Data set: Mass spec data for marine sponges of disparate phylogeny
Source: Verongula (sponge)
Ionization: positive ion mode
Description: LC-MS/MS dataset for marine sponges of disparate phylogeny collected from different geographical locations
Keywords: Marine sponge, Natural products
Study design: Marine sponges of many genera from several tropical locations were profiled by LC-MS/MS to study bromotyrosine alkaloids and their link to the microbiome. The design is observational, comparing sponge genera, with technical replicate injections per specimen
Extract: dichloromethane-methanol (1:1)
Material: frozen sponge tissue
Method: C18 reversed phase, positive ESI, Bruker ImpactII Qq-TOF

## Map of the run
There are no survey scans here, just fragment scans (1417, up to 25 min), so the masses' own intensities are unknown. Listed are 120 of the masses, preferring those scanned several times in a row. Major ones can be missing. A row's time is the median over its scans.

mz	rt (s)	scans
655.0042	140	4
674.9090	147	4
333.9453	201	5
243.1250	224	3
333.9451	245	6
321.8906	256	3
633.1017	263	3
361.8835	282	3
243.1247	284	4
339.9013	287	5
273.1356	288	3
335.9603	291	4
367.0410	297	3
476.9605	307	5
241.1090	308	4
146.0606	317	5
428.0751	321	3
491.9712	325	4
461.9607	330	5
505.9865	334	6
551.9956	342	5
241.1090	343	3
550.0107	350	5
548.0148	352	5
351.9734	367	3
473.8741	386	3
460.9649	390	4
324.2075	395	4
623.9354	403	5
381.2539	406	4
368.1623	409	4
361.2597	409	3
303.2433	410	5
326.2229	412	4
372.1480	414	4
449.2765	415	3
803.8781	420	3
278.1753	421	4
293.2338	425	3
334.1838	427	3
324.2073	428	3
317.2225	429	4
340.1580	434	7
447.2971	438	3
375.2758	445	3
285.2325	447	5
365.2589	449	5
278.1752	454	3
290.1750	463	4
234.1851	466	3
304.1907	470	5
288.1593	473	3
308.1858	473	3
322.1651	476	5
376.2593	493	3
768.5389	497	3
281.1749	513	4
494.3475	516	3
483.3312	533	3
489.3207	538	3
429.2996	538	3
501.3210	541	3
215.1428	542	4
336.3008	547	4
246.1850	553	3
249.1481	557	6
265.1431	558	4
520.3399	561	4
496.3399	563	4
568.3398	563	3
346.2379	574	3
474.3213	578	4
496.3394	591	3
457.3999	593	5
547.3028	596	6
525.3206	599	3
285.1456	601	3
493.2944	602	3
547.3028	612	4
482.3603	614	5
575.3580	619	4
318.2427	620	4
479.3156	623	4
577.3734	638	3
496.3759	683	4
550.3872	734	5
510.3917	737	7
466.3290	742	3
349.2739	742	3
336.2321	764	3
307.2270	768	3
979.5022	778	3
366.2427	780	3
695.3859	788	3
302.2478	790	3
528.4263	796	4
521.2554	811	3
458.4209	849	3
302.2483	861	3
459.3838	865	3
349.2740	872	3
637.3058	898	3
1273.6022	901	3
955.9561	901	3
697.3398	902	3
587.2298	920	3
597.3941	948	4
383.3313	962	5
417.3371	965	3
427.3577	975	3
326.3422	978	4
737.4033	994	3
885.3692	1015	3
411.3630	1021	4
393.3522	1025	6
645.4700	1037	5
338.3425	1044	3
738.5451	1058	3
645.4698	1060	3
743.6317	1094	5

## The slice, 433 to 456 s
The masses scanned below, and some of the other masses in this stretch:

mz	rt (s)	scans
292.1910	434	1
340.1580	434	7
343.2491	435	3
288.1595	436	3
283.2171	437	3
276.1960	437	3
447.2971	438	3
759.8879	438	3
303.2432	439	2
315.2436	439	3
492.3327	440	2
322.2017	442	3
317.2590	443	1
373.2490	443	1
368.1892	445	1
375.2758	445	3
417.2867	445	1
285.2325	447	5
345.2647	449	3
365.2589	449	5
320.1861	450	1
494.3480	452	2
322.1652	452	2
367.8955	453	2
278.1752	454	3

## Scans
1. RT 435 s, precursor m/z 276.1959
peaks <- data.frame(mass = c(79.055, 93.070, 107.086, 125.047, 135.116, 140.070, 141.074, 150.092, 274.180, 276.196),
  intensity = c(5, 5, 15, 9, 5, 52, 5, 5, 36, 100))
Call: Likely formula C17H25NO2 ([M+H]+, ion C17H26NO2+).
Fragment ions:
- 276.196 C17H26NO2+ precursor
- 150.092 C9H12NO+
- 140.070 C7H10NO2+
- 135.116 C10H15+
- 125.047 C6H7NO2+•
- 107.086 C8H11+
- 93.070 C7H9+
- 79.055 C6H7+

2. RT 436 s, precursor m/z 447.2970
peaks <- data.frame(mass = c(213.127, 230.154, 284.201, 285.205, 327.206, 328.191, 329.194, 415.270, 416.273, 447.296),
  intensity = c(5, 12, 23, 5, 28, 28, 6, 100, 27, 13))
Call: Likely formula C24H38N4O4 ([M+H]+, ion C24H39N4O4+).
Fragment ions:
- 447.296 C24H39N4O4+ precursor
- 415.270 C23H35N4O3+ (loss of CH4O)
- 328.191 C20H26NO3+
- 327.206 C20H27N2O2+
- 284.201 C19H26NO+
- 230.154 C15H20NO+
- 213.127 C15H17O+

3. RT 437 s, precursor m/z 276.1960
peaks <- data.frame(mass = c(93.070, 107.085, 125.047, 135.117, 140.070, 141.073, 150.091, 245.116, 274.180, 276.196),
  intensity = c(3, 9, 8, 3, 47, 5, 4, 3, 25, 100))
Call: Likely formula C17H25NO2 ([M+H]+, ion C17H26NO2+).
Fragment ions:
- 276.196 C17H26NO2+ precursor
- 150.091 C9H12NO+
- 140.070 C7H10NO2+
- 135.117 C10H15+
- 125.047 C6H7NO2+•
- 107.085 C8H11+
- 93.070 C7H9+

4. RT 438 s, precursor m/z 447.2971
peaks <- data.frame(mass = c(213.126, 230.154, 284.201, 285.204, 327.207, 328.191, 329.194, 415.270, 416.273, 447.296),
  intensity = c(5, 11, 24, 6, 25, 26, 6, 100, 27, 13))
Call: Likely formula C24H38N4O4 ([M+H]+, ion C24H39N4O4+).
Fragment ions:
- 447.296 C24H39N4O4+ precursor
- 415.270 C23H35N4O3+ (loss of CH4O)
- 328.191 C20H26NO3+
- 327.207 C20H27N2O2+
- 284.201 C19H26NO+
- 230.154 C15H20NO+

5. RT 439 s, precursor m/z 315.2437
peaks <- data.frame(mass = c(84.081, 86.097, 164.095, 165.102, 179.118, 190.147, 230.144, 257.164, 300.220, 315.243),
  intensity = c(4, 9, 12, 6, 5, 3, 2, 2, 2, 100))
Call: Ion formula probably C20H31N2O+.
Fragment ions:
- 315.243 C20H31N2O+ precursor
- 300.220 C19H28N2O+•
- 190.147 C12H18N2+•
- 179.118 C10H15N2O+
- 165.102 C9H13N2O+
- 164.095 C9H12N2O+•
- 86.097 C5H12N+
- 84.081 C5H10N+

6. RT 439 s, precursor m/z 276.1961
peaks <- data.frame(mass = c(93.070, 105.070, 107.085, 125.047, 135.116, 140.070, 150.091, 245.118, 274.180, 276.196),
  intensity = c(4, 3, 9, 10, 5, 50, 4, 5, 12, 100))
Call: Likely formula C17H25NO2 ([M+H]+, ion C17H26NO2+).
Fragment ions:
- 276.196 C17H26NO2+ precursor
- 150.091 C9H12NO+
- 140.070 C7H10NO2+
- 135.116 C10H15+
- 125.047 C6H7NO2+•
- 107.085 C8H11+
- 105.070 C8H9+
- 93.070 C7H9+

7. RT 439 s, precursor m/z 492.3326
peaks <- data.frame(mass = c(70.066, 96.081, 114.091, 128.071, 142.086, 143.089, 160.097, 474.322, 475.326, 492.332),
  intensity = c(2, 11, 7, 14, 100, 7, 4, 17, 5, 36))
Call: Ion formula probably C28H46NO6+.
Fragment ions:
- 492.332 C28H46NO6+ precursor
- 474.322 C28H44NO5+ (loss of H2O)
- 142.086 C7H12NO2+
- 128.071 C6H10NO2+
- 114.091 C6H12NO+
- 96.081 C6H10N+

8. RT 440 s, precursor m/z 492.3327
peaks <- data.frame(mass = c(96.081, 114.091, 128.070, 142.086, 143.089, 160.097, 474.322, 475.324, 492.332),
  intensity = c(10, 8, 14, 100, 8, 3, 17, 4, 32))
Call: Ion formula probably C28H46NO6+.
Fragment ions:
- 492.332 C28H46NO6+ precursor
- 474.322 C28H44NO5+ (loss of H2O)
- 142.086 C7H12NO2+
- 128.070 C6H10NO2+
- 114.091 C6H12NO+
- 96.081 C6H10N+

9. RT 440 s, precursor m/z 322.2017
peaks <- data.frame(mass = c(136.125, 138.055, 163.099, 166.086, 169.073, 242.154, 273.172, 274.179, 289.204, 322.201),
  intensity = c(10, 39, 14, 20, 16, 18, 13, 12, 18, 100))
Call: Ion formula probably C18H28NO4+.
Fragment ions:
- 322.201 C18H28NO4+ precursor
- 273.172 C17H23NO2+•
- 242.154 C16H20NO+
- 169.073 C8H11NO3+•
- 166.086 C9H12NO2+
- 163.099 C10H13NO+•
- 138.055 C7H8NO2+

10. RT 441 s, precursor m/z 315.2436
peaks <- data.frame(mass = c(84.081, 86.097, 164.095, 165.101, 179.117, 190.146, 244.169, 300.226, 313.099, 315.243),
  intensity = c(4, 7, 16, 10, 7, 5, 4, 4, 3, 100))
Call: Ion formula probably C20H31N2O+.
Fragment ions:
- 315.243 C20H31N2O+ precursor
- 244.169 C16H22NO+ (loss of C4H9N)
- 190.146 C12H18N2+•
- 179.117 C10H15N2O+
- 165.101 C9H13N2O+
- 164.095 C9H12N2O+•
- 86.097 C5H12N+
- 84.081 C5H10N+

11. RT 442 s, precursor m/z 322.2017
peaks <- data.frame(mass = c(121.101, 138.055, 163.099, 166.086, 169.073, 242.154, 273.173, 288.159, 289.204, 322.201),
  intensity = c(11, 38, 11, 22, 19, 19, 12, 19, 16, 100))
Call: Ion formula probably C18H28NO4+.
Fragment ions:
- 322.201 C18H28NO4+ precursor
- 288.159 C17H22NO3+
- 273.173 C17H23NO2+•
- 242.154 C16H20NO+
- 169.073 C8H11NO3+•
- 166.086 C9H12NO2+
- 163.099 C10H13NO+•
- 138.055 C7H8NO2+
- 121.101 C9H13+

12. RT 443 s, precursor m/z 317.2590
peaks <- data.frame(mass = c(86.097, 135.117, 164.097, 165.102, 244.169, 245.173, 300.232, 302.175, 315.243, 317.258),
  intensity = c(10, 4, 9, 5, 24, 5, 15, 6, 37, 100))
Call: Composition C20H33N2O+; not identified further.
Fragment ions:
- 317.258 C20H33N2O+ precursor
- 300.232 C20H30NO+ (loss of NH3)
- 244.169 C16H22NO+ (loss of C4H11N)
- 165.102 C9H13N2O+
- 135.117 C10H15+
- 86.097 C5H12N+

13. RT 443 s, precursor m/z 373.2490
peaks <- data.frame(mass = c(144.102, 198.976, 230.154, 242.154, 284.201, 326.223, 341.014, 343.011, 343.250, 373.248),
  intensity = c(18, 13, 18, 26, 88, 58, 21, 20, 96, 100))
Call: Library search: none. No confident formula. By mass alone: 144.102 C7H14NO2+.

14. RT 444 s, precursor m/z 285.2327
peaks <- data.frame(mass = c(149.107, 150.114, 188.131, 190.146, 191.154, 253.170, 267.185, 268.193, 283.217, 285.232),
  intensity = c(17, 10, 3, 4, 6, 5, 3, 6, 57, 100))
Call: Likely formula C19H28N2 ([M+H]+, ion C19H29N2+).

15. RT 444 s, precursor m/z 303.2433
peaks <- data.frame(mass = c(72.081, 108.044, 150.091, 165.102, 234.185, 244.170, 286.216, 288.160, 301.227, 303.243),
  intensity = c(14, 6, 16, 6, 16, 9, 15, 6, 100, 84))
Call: Ion formula probably C19H31N2O+.

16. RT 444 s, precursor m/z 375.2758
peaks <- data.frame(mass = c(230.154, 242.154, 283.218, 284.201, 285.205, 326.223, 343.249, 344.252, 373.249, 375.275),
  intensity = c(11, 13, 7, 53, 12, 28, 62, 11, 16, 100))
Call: Likely formula C21H34N4O2 ([M+H]+, ion C21H35N4O2+).
Fragment ions:
- 375.275 C21H35N4O2+ precursor
- 343.249 C20H31N4O+ (loss of CH4O)
- 326.223 C20H28N3O+
- 284.201 C19H26NO+ (loss of C2H9N3O)
- 283.218 C19H27N2+ (loss of C2H8N2O2)
- 242.154 C16H20NO+
- 230.154 C15H20NO+

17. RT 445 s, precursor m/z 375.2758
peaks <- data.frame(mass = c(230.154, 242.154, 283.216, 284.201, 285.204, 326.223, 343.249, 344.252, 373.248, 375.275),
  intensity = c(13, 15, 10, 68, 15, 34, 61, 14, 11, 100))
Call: Likely formula C21H34N4O2 ([M+H]+, ion C21H35N4O2+).
Fragment ions:
- 375.275 C21H35N4O2+ precursor
- 343.249 C20H31N4O+ (loss of CH4O)
- 326.223 C20H28N3O+
- 284.201 C19H26NO+ (loss of C2H9N3O)
- 283.216 C19H27N2+ (loss of C2H8N2O2)
- 242.154 C16H20NO+
- 230.154 C15H20NO+

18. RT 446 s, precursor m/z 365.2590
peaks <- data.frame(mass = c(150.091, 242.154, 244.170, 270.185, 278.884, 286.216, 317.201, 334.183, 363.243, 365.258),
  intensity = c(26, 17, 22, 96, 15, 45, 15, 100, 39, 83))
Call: Ion formula probably C24H33N2O+.
Fragment ions:
- 365.258 C24H33N2O+ precursor
- 317.201 C22H25N2+
- 286.216 C19H28NO+ (loss of C5H5N)
- 270.185 C18H24NO+ (loss of C6H9N)
- 244.170 C16H22NO+
- 242.154 C16H20NO+
- 150.091 C9H12NO+

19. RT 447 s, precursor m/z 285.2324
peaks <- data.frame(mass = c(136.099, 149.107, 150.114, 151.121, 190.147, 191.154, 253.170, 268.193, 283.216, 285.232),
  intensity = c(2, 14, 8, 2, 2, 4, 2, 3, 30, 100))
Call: Likely formula C19H28N2 ([M+H]+, ion C19H29N2+).

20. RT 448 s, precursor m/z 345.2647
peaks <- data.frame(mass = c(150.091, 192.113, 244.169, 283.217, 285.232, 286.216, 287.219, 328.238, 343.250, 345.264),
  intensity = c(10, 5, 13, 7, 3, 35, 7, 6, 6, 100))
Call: Likely formula C20H32N4O ([M+H]+, ion C20H33N4O+).
Fragment ions:
- 345.264 C20H33N4O+ precursor
- 328.238 C20H30N3O+ (loss of NH3)
- 286.216 C19H28NO+ (loss of CH5N3)
- 285.232 C19H29N2+ (loss of CH4N2O)
- 283.217 C19H27N2+ (loss of CH6N2O)
- 244.169 C16H22NO+
- 192.113 C10H14N3O+
- 150.091 C9H12NO+

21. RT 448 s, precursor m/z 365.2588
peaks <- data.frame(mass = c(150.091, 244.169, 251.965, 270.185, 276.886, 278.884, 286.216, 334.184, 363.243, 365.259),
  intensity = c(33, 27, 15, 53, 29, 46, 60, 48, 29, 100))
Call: Ion formula probably C24H33N2O+.

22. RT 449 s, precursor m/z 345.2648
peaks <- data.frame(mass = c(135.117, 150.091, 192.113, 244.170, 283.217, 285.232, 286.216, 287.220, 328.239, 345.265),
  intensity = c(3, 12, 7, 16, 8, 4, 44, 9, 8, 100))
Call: Ion formula probably C20H33N4O+.
Fragment ions:
- 345.265 C20H33N4O+ precursor
- 328.239 C20H30N3O+ (loss of NH3)
- 286.216 C19H28NO+ (loss of CH5N3)
- 285.232 C19H29N2+ (loss of CH4N2O)
- 283.217 C19H27N2+ (loss of CH6N2O)
- 244.170 C16H22NO+
- 192.113 C10H14N3O+
- 150.091 C9H12NO+
- 135.117 C10H15+

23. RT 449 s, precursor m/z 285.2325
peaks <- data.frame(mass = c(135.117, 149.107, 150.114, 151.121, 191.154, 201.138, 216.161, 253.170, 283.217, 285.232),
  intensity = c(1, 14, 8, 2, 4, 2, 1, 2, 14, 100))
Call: Likely formula C19H28N2 ([M+H]+, ion C19H29N2+).
Fragment ions:
- 285.232 C19H29N2+ precursor
- 201.138 C13H17N2+ (loss of C6H12)
- 191.154 C12H19N2+ (loss of C7H10)
- 150.114 C9H14N2+•
- 149.107 C9H13N2+
- 135.117 C10H15+

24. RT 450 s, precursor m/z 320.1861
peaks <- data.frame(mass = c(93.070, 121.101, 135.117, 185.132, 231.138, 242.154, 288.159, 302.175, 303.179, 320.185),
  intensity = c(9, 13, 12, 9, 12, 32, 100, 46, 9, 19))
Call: Likely formula C18H25NO4 ([M+H]+, ion C18H26NO4+).
Fragment ions:
- 320.185 C18H26NO4+ precursor
- 302.175 C18H24NO3+ (loss of H2O)
- 288.159 C17H22NO3+ (loss of CH4O)
- 242.154 C16H20NO+ (loss of C2H6O3)
- 231.138 C15H19O2+ (loss of C3H7NO2)
- 185.132 C14H17+
- 135.117 C10H15+
- 121.101 C9H13+
- 93.070 C7H9+

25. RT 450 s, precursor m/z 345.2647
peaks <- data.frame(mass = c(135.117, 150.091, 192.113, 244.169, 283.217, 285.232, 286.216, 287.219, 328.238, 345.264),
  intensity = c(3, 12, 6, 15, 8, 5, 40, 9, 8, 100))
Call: Likely formula C20H32N4O ([M+H]+, ion C20H33N4O+).
Fragment ions:
- 345.264 C20H33N4O+ precursor
- 328.238 C20H30N3O+ (loss of NH3)
- 286.216 C19H28NO+ (loss of CH5N3)
- 285.232 C19H29N2+ (loss of CH4N2O)
- 283.217 C19H27N2+ (loss of CH6N2O)
- 244.169 C16H22NO+
- 192.113 C10H14N3O+
- 150.091 C9H12NO+
- 135.117 C10H15+

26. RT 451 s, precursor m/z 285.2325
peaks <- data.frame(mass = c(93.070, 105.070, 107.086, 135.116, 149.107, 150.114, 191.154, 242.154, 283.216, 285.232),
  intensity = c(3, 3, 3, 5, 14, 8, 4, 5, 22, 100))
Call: Likely formula C19H28N2 ([M+H]+, ion C19H29N2+).
Fragment ions:
- 285.232 C19H29N2+ precursor
- 191.154 C12H19N2+ (loss of C7H10)
- 150.114 C9H14N2+•
- 149.107 C9H13N2+
- 135.116 C10H15+
- 107.086 C8H11+
- 105.070 C8H9+
- 93.070 C7H9+

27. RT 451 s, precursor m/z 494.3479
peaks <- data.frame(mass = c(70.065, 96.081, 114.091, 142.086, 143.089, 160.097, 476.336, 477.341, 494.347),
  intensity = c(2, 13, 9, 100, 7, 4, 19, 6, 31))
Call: Likely formula C28H47NO6 ([M+H]+, ion C28H48NO6+).
Fragment ions:
- 494.347 C28H48NO6+ precursor
- 476.336 C28H46NO5+ (loss of H2O)
- 160.097 C7H14NO3+
- 142.086 C7H12NO2+
- 114.091 C6H12NO+
- 96.081 C6H10N+

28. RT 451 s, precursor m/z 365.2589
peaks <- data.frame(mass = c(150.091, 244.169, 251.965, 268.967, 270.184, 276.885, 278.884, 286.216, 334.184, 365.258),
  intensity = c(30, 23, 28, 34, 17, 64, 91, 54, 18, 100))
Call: Ion formula probably C24H33N2O+. This scan alone may not settle the call. Much of the strong signal is not assigned to this ion.

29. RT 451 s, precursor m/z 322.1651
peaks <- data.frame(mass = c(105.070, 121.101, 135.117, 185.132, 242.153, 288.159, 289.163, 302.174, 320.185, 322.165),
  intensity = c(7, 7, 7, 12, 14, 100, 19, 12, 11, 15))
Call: Ion formula probably C17H24NO5+.

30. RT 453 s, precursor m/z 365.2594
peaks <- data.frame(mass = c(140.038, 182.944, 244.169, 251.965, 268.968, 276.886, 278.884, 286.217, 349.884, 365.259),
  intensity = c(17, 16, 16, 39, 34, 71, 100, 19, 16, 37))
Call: Ion formula probably C24H33N2O+. This scan alone may not settle the call. Much of the strong signal is not assigned to this ion.

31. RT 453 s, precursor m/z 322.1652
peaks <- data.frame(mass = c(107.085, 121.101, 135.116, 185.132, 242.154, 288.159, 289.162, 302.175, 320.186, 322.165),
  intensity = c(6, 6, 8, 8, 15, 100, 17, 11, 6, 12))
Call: Ion formula probably C17H24NO5+.

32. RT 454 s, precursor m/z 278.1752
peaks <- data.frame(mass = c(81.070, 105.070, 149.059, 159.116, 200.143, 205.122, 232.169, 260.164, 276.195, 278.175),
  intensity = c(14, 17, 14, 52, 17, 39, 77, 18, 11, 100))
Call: Likely formula C16H23NO3 ([M+H]+, ion C16H24NO3+).
Fragment ions:
- 278.175 C16H24NO3+ precursor
- 260.164 C16H22NO2+ (loss of H2O)
- 232.169 C15H22NO+ (loss of CH2O2)
- 205.122 C13H17O2+ (loss of C3H7NO)
- 200.143 C14H18N+ (loss of C2H6O3)
- 159.116 C12H15+
- 149.059 C9H9O2+
- 105.070 C8H9+
- 81.070 C6H9+

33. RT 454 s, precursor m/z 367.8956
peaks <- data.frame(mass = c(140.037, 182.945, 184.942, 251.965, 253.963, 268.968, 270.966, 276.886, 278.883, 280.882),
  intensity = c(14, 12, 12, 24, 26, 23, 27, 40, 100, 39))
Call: Reads as inorganic or metal-containing ion.

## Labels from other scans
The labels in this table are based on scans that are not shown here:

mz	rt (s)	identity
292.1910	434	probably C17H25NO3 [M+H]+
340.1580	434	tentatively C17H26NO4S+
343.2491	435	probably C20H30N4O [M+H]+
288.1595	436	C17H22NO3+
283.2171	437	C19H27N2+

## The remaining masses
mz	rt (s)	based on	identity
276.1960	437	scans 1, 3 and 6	probably C17H25NO2 [M+H]+
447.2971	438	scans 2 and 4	probably C24H38N4O4 [M+H]+
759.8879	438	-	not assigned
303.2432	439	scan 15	tentatively C19H31N2O+
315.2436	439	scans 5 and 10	tentatively C20H31N2O+
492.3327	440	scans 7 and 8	tentatively C28H46NO6+
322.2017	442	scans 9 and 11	tentatively C18H28NO4+
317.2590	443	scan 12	C20H33N2O+
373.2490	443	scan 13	not assigned
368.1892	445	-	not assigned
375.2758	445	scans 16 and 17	probably C21H34N4O2 [M+H]+
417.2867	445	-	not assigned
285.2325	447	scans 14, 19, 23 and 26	probably C19H28N2 [M+H]+
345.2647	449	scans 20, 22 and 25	probably C20H32N4O [M+H]+
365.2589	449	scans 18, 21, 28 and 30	tentatively C24H33N2O+
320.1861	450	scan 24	probably C18H25NO4 [M+H]+
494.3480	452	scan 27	probably C28H47NO6 [M+H]+
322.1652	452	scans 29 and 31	tentatively C17H24NO5+
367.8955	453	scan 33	probably an inorganic or metal-containing ion
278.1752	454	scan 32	probably C16H23NO3 [M+H]+